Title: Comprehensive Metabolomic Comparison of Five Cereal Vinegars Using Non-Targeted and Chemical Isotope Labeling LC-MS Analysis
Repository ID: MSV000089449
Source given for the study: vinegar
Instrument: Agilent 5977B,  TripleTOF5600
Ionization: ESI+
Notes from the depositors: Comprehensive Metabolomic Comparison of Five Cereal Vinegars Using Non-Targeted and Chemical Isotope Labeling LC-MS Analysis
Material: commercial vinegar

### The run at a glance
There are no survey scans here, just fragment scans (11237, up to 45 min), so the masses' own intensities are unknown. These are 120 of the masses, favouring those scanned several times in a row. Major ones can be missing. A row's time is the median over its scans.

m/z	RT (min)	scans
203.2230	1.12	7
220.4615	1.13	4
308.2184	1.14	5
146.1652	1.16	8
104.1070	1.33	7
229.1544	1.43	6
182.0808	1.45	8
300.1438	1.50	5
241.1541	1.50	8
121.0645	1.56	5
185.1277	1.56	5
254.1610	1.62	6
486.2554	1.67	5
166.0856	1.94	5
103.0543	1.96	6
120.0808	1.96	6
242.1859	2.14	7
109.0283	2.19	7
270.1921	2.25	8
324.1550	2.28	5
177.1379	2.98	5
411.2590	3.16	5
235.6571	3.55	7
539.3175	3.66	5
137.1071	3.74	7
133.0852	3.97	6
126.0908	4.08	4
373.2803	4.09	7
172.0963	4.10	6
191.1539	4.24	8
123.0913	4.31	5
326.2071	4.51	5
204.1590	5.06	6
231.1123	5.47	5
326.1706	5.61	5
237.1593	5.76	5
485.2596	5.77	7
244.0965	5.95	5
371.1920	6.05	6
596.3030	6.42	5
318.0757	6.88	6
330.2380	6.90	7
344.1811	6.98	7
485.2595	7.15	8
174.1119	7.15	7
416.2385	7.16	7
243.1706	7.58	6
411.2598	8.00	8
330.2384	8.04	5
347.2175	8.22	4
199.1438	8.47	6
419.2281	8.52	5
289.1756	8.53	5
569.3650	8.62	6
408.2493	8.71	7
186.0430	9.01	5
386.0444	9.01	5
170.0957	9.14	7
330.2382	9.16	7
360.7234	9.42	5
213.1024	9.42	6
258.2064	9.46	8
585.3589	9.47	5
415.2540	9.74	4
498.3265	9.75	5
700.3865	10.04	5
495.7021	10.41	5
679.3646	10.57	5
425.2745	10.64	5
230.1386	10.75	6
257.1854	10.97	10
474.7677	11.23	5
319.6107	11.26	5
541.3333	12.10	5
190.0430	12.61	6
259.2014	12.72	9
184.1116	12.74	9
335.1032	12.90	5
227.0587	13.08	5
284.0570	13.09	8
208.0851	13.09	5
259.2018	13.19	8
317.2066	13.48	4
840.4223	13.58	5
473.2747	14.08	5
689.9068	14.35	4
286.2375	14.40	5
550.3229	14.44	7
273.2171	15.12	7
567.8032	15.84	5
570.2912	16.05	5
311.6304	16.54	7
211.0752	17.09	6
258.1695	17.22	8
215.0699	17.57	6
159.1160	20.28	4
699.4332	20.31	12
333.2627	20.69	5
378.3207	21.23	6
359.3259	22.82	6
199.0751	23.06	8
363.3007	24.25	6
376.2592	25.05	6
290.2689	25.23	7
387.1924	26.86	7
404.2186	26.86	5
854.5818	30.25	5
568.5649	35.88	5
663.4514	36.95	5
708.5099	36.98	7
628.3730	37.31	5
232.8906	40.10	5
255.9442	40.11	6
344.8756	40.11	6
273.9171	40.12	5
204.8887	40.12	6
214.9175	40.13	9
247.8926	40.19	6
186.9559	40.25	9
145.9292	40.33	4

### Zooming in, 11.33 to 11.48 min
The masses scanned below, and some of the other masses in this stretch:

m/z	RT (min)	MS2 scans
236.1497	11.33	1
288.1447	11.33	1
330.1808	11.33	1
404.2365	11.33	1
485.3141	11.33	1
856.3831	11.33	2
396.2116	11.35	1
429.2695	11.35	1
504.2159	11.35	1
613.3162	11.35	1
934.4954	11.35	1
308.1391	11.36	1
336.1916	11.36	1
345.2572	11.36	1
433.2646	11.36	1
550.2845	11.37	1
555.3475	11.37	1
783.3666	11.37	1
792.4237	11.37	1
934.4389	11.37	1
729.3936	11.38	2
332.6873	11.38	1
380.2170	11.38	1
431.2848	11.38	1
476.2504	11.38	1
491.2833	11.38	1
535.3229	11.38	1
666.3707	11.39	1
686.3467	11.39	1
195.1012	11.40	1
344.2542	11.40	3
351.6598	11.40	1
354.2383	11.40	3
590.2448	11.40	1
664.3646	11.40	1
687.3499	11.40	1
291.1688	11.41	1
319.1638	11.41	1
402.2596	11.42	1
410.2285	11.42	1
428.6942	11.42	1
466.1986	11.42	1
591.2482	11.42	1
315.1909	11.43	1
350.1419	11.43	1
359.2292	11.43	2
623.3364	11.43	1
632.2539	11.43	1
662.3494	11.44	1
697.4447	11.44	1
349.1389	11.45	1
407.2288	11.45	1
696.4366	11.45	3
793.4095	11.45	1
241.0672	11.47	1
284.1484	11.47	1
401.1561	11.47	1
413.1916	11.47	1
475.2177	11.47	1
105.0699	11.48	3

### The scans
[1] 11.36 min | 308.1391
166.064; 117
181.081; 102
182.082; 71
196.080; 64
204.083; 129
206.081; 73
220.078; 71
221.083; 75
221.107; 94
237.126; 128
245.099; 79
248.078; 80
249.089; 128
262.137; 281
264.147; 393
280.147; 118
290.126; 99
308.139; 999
Precursor loses CO to 280.147.

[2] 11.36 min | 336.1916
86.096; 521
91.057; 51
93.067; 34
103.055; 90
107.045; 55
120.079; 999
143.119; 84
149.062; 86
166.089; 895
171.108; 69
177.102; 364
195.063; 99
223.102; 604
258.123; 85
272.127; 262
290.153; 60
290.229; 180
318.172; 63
[M+H]+ of C17H25N3O4; a weak lead is Ile-Gly-Phe, CCC(C)C(N)C(=O)NCC(=O)NC(Cc1ccccc1)C(=O)O or something close to it.

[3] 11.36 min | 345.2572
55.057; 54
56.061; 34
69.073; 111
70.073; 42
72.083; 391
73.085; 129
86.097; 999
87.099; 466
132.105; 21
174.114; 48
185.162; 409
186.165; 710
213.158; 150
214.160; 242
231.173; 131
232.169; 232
The ion is C17H34N3O4+. What was isolated is the M+1 isotope of that ion.

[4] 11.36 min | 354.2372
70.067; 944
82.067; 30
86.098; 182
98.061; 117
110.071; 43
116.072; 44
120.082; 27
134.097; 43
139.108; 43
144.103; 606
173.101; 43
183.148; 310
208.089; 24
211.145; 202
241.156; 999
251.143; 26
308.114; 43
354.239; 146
Ion C18H32N3O4+, likely [M+H]+ of C18H31N3O4; structure open.
Fragment ions: 354.239 C18H32N3O4+ (precursor); 241.156 C12H21N2O3+ (loss of C6H11NO); 211.145 C11H19N2O2+ (loss of C7H13NO2); 183.148 C10H19N2O+ (loss of C8H13NO3); 144.103 C7H14NO2+; 134.097 C9H12N+; 110.071 C5H8N3+; 98.061 C5H8NO+; 86.098 C5H12N+

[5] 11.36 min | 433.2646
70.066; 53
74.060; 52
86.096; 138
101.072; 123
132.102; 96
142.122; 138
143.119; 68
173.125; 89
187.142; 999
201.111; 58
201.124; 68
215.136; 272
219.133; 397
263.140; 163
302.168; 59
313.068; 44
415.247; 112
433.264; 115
By mass alone: 101.072 C4H9N2O+, 86.096 C5H12N+, 74.060 C3H8NO+, 70.066 C4H8N+.

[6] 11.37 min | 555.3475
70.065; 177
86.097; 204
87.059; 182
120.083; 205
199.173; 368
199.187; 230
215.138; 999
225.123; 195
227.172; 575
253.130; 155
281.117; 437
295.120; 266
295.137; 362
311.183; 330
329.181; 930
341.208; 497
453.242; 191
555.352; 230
Best ion formula, uncertain: C26H47N6O7+.
Fragment ions: 555.352 C26H47N6O7+ (precursor); 341.208 C17H29N2O5+; 295.137 C8H19N6O6+; 281.117 C18H17O3+; 225.123 C11H17N2O3+; 86.097 C5H12N+; 70.065 C4H8N+

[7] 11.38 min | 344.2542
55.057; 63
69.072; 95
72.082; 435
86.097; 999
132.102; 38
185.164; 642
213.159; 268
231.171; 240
Ion C17H34N3O4+, likely [M+H]+ of C17H33N3O4; structure open.
Fragment ions: 231.171 C11H23N2O3+ (loss of C6H11NO); 213.159 C11H21N2O2+ (loss of C6H13NO2); 185.164 C10H21N2O+ (loss of C7H13NO3); 86.097 C5H12N+
Candidates for C17H33N3O4 [M+H]+, with the chance of each: Val-Ile-Ile, CCC(C)C(NC(=O)C(NC(=O)C(N)C(C)C)C(C)CC)C(=O)O (0.06); Val-Ile-Leu, CCC(C)C(NC(=O)C(N)C(C)C)C(=O)NC(CC(C)C)C(=O)O (0.04); Val-Leu-Ile, CCC(C)C(NC(=O)C(CC(C)C)NC(=O)C(N)C(C)C)C(=O)O (0.03); other (0.87)

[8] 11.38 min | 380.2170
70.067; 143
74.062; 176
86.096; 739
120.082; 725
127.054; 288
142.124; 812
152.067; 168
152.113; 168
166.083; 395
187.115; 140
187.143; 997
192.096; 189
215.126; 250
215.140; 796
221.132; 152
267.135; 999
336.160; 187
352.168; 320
[M+H]+ of C19H29N3O5; a weak lead is Ile-Thr-Phe, CCC(C)C(N)C(=O)NC(C(=O)NC(Cc1ccccc1)C(=O)O)C(C)O or something close to it. Likely class: Polypeptides.
Fragment ions: 267.135 C13H19N2O4+ (loss of C6H11NO); 221.132 C17H17+; 215.140 C10H19N2O3+ (loss of C9H11NO2); 187.143 C9H19N2O2+ (loss of C10H11NO3); 166.083 C4H12N3O4+; 152.067 C3H10N3O4+; 142.124 C8H16NO+; 127.054 C10H7+; 120.082 C8H10N+; 86.096 C5H12N+

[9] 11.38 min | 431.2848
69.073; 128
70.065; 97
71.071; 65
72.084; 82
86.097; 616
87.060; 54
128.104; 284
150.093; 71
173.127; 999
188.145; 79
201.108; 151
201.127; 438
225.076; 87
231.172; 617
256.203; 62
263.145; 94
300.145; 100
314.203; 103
By mass alone: 150.093 C9H12NO+, 86.097 C5H12N+, 70.065 C4H8N+. Commonly read as 86.097 (leucine or isoleucine immonium), though other structures fit.

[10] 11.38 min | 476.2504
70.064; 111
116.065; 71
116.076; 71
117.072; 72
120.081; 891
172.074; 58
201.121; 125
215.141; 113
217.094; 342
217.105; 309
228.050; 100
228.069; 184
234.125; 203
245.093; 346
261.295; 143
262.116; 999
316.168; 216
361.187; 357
Ion C23H34N5O6+, likely [M+H]+ of C23H33N5O6; structure open.
Fragment ions: 361.187 C18H25N4O4+ (loss of C5H9NO2); 245.093 C13H13N2O3+; 234.125 C12H16N3O2+; 228.050 C9H10NO6+; 217.094 C7H13N4O4+; 215.141 C10H19N2O3+; 120.081 C8H10N+; 70.064 C4H8N+
Candidates for C23H33N5O6 [M+H]+, with the chance of each: CC(C)C(NC(=O)C(CC(N)=O)NC(=O)C(N)Cc1ccccc1)C(=O)N1CCCC1C(=O)O (in silico) (0.10); other (0.90)

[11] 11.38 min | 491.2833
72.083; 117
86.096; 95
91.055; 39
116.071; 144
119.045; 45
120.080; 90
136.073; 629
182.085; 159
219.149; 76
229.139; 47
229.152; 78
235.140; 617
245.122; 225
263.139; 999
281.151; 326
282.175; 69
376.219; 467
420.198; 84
Ion C25H39N4O6+, likely [M+H]+ of C25H38N4O6; structure open. This scan alone may not settle the call.
Fragment ions: 281.151 C14H21N2O4+; 263.139 C14H19N2O3+; 245.122 C18H15N+•; 235.140 C8H19N4O4+; 219.149 C13H19N2O+; 182.085 C12H10N2+•; 120.080 C8H10N+; 119.045 C3H7N2O3+; 116.071 C5H10NO2+; 86.096 C5H12N+

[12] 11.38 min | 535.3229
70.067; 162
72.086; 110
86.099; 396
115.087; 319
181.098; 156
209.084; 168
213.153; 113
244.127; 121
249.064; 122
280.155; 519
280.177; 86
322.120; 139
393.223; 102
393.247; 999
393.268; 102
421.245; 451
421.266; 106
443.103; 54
Best ion formula, uncertain: C26H43N6O6+. This ion alone may not settle the call.
Fragment ions: 421.266 C21H35N5O4+•; 421.245 C21H33N4O5+ (loss of C5H10N2O); 393.268 C24H33N4O+; 393.247 C15H33N6O6+ (loss of C11H10); 393.223 C18H29N6O4+ (loss of C8H14O2); 244.127 C5H18N5O6+; 209.084 C14H11NO+•; 181.098 C9H13N2O2+; 115.087 C5H11N2O+

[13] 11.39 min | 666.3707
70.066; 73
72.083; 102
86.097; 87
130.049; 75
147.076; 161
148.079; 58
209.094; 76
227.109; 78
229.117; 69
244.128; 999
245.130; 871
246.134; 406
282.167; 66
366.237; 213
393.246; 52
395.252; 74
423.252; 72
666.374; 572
Best ion formula, uncertain: C31H50N7O9+. What was isolated is the M+2 isotope of that ion.

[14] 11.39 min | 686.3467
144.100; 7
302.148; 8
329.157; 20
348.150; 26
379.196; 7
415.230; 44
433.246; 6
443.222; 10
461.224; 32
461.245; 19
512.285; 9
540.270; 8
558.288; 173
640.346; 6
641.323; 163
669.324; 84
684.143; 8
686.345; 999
Ion C31H49N7NaO9+, likely [M+Na]+ of C31H49N7O9; structure open. Likely class: Polypeptides.
Fragment ions: 686.345 C31H49N7NaO9+ (precursor); 669.324 C31H46N6NaO9+ (loss of NH3)

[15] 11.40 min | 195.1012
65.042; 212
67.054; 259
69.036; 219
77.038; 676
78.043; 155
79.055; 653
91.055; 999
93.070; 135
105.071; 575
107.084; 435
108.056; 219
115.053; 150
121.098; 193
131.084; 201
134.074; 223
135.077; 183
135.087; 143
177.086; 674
Ion C11H15O3+, likely [M+H]+ of C11H14O3; structure open.

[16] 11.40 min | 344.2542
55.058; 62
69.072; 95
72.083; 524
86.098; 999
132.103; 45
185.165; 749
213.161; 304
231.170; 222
Best ion formula, uncertain: C17H34N3O4+. The call may need more than this one scan. Some main peaks are unassigned, so the spectrum may be mixed.

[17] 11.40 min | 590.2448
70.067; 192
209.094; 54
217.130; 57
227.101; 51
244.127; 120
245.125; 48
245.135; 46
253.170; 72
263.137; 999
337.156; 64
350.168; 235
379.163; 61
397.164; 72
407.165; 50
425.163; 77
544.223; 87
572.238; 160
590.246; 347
Precursor loses H2O to 572.238. Candidate ion formulas, none certain: C33H34F2N3O5+ 0.08.

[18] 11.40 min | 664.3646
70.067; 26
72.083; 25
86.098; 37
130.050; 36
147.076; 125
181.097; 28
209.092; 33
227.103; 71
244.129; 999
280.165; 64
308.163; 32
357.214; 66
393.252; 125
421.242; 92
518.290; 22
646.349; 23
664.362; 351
Appears at about the same time as scan 14, and the two masses fit one molecule, C31H49N7O9, as [M+Na]+ there and [M+H]+ here. So this ion is probably C31H50N7O9+.
Fragment ions: 664.362 C31H50N7O9+ (precursor); 280.165 C14H22N3O3+; 227.103 C10H15N2O4+; 147.076 C5H11N2O3+

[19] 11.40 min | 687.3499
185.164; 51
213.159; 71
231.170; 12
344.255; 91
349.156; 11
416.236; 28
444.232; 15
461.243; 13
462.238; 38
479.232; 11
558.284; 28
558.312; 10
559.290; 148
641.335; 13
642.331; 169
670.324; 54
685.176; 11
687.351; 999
Ion C31H49N7NaO9+, likely [M+Na]+ of C31H49N7O9; structure open. What was isolated is the M+1 isotope of that ion.

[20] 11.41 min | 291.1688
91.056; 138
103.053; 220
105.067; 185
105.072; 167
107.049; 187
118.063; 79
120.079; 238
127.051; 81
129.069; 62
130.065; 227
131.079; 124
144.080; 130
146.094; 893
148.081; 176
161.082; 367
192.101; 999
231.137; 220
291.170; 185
The ion is C16H23N2O3+. This scan alone may not settle the call.

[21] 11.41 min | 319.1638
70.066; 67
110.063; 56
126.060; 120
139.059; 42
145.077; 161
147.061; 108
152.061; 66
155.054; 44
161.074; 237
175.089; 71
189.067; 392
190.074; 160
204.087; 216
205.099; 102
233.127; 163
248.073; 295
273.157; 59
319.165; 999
The ion is C17H23N2O4+. This ion alone may not settle the call.

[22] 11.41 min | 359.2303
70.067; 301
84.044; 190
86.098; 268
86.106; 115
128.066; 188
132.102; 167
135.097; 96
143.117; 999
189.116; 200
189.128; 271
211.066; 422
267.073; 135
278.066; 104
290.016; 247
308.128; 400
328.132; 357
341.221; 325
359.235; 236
Best ion formula, uncertain: C16H31N4O5+. The call may need more than this one scan.

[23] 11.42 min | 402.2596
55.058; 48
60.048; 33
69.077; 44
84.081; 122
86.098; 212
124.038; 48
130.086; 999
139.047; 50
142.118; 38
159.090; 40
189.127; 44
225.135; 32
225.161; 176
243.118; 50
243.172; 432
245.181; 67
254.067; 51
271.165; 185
Ion C19H36N3O6+, likely [M+H]+ of C19H35N3O6; structure open.
Fragment ions: 271.165 C13H23N2O4+ (loss of C6H13NO2); 243.172 C12H23N2O3+ (loss of C7H13NO3); 225.161 C12H21N2O2+ (loss of C7H15NO4); 189.127 C13H17O+; 130.086 C6H12NO2+; 86.098 C5H12N+; 84.081 C5H10N+

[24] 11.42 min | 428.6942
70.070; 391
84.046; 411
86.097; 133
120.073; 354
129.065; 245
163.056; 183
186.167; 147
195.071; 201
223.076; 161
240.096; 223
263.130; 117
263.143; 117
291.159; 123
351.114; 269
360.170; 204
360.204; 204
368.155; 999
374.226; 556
By mass alone: 129.065 C5H9N2O2+, 86.097 C5H12N+.

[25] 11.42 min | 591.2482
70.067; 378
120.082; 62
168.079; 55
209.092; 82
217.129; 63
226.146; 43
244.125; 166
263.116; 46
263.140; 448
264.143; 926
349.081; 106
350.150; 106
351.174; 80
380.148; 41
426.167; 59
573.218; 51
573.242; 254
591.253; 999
Precursor loses H2O to 573.242. By mass alone: 120.082 C8H10N+.

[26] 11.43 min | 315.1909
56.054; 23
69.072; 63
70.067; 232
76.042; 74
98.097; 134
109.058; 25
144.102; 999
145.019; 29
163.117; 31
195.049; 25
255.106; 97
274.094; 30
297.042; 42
Ion C15H27N2O5+, likely [M+H]+ of C15H26N2O5; structure open. Likely class: Carboxylic acids and derivatives.
Fragment ions: 144.102 C7H14NO2+ (loss of C8H13NO3); 98.097 C6H12N+

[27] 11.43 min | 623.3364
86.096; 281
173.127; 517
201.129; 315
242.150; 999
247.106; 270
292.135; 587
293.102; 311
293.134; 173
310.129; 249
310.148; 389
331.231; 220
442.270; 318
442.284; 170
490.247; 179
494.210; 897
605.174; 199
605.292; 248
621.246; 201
By mass alone: 86.096 C5H12N+. Commonly read as 86.096 (leucine or isoleucine immonium), though other structures fit.

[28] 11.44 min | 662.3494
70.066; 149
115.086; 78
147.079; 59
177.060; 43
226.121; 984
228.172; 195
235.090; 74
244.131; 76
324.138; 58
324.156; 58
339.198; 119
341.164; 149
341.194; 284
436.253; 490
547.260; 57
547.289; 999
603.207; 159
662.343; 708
By mass alone: 115.086 C5H11N2O+, 70.066 C4H8N+.

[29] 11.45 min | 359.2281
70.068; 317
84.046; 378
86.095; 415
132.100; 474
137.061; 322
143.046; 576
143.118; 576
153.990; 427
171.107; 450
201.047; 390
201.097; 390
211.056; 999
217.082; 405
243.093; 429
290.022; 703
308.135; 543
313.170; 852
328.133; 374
Best ion formula, uncertain: C16H31N4O5+. The call may need more than this one scan.

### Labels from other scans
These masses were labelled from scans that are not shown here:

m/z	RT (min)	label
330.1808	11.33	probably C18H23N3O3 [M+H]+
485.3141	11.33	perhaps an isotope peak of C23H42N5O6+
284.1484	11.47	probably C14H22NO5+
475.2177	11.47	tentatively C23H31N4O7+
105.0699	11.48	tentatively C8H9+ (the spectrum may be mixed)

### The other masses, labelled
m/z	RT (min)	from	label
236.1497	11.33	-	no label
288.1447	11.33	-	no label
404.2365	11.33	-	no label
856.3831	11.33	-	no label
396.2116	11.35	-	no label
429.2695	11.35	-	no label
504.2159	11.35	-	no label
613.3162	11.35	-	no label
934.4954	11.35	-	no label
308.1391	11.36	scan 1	no label
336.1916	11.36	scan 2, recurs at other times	tentatively Ile-Gly-Phe or an isomer, C17H25N3O4 [M+H]+ (perhaps background, or a peak's tail)
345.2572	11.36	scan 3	perhaps an isotope peak of C17H34N3O4+
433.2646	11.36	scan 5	no label
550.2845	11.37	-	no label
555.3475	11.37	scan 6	tentatively C26H47N6O7+
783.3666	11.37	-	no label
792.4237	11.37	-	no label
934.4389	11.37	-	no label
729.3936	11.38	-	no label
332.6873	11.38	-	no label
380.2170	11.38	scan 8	tentatively Ile-Thr-Phe or an isomer, C19H29N3O5 [M+H]+
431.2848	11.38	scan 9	no label
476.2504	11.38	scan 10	probably C23H33N5O6 [M+H]+
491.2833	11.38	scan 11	probably C25H38N4O6 [M+H]+
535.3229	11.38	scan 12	tentatively C26H43N6O6+
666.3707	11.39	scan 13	perhaps an isotope peak of C31H50N7O9+
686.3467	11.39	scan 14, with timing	probably [M+Na]+ of the molecule that gives 664.3646 (C31H49N7O9)
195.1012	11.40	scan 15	probably C11H14O3 [M+H]+
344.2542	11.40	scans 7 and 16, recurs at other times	probably C17H33N3O4 [M+H]+ (perhaps background, or a peak's tail)
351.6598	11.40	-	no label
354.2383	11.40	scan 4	probably C18H31N3O4 [M+H]+
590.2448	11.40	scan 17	no label
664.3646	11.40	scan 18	probably C31H49N7O9 [M+H]+
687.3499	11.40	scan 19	perhaps an isotope peak of C31H49N7NaO9+
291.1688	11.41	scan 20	probably C16H23N2O3+
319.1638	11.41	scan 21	probably C17H23N2O4+
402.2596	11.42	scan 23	probably C19H35N3O6 [M+H]+
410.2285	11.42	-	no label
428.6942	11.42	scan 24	no label
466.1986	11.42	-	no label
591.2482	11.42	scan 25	no label
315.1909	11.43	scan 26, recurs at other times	probably C15H26N2O5 [M+H]+ (perhaps background, or a peak's tail)
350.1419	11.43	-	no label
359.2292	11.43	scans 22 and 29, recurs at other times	tentatively C16H31N4O5+ (perhaps background, or a peak's tail)
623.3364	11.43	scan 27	no label
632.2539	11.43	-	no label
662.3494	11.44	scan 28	no label
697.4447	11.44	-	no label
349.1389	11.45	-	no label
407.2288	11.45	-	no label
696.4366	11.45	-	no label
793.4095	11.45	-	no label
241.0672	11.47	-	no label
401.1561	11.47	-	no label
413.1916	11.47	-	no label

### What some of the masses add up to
- At 11.40 min, 2 masses probably come from one molecule, C31H49N7O9: 664.3646 [M+H]+ and 686.3467 [M+Na]+.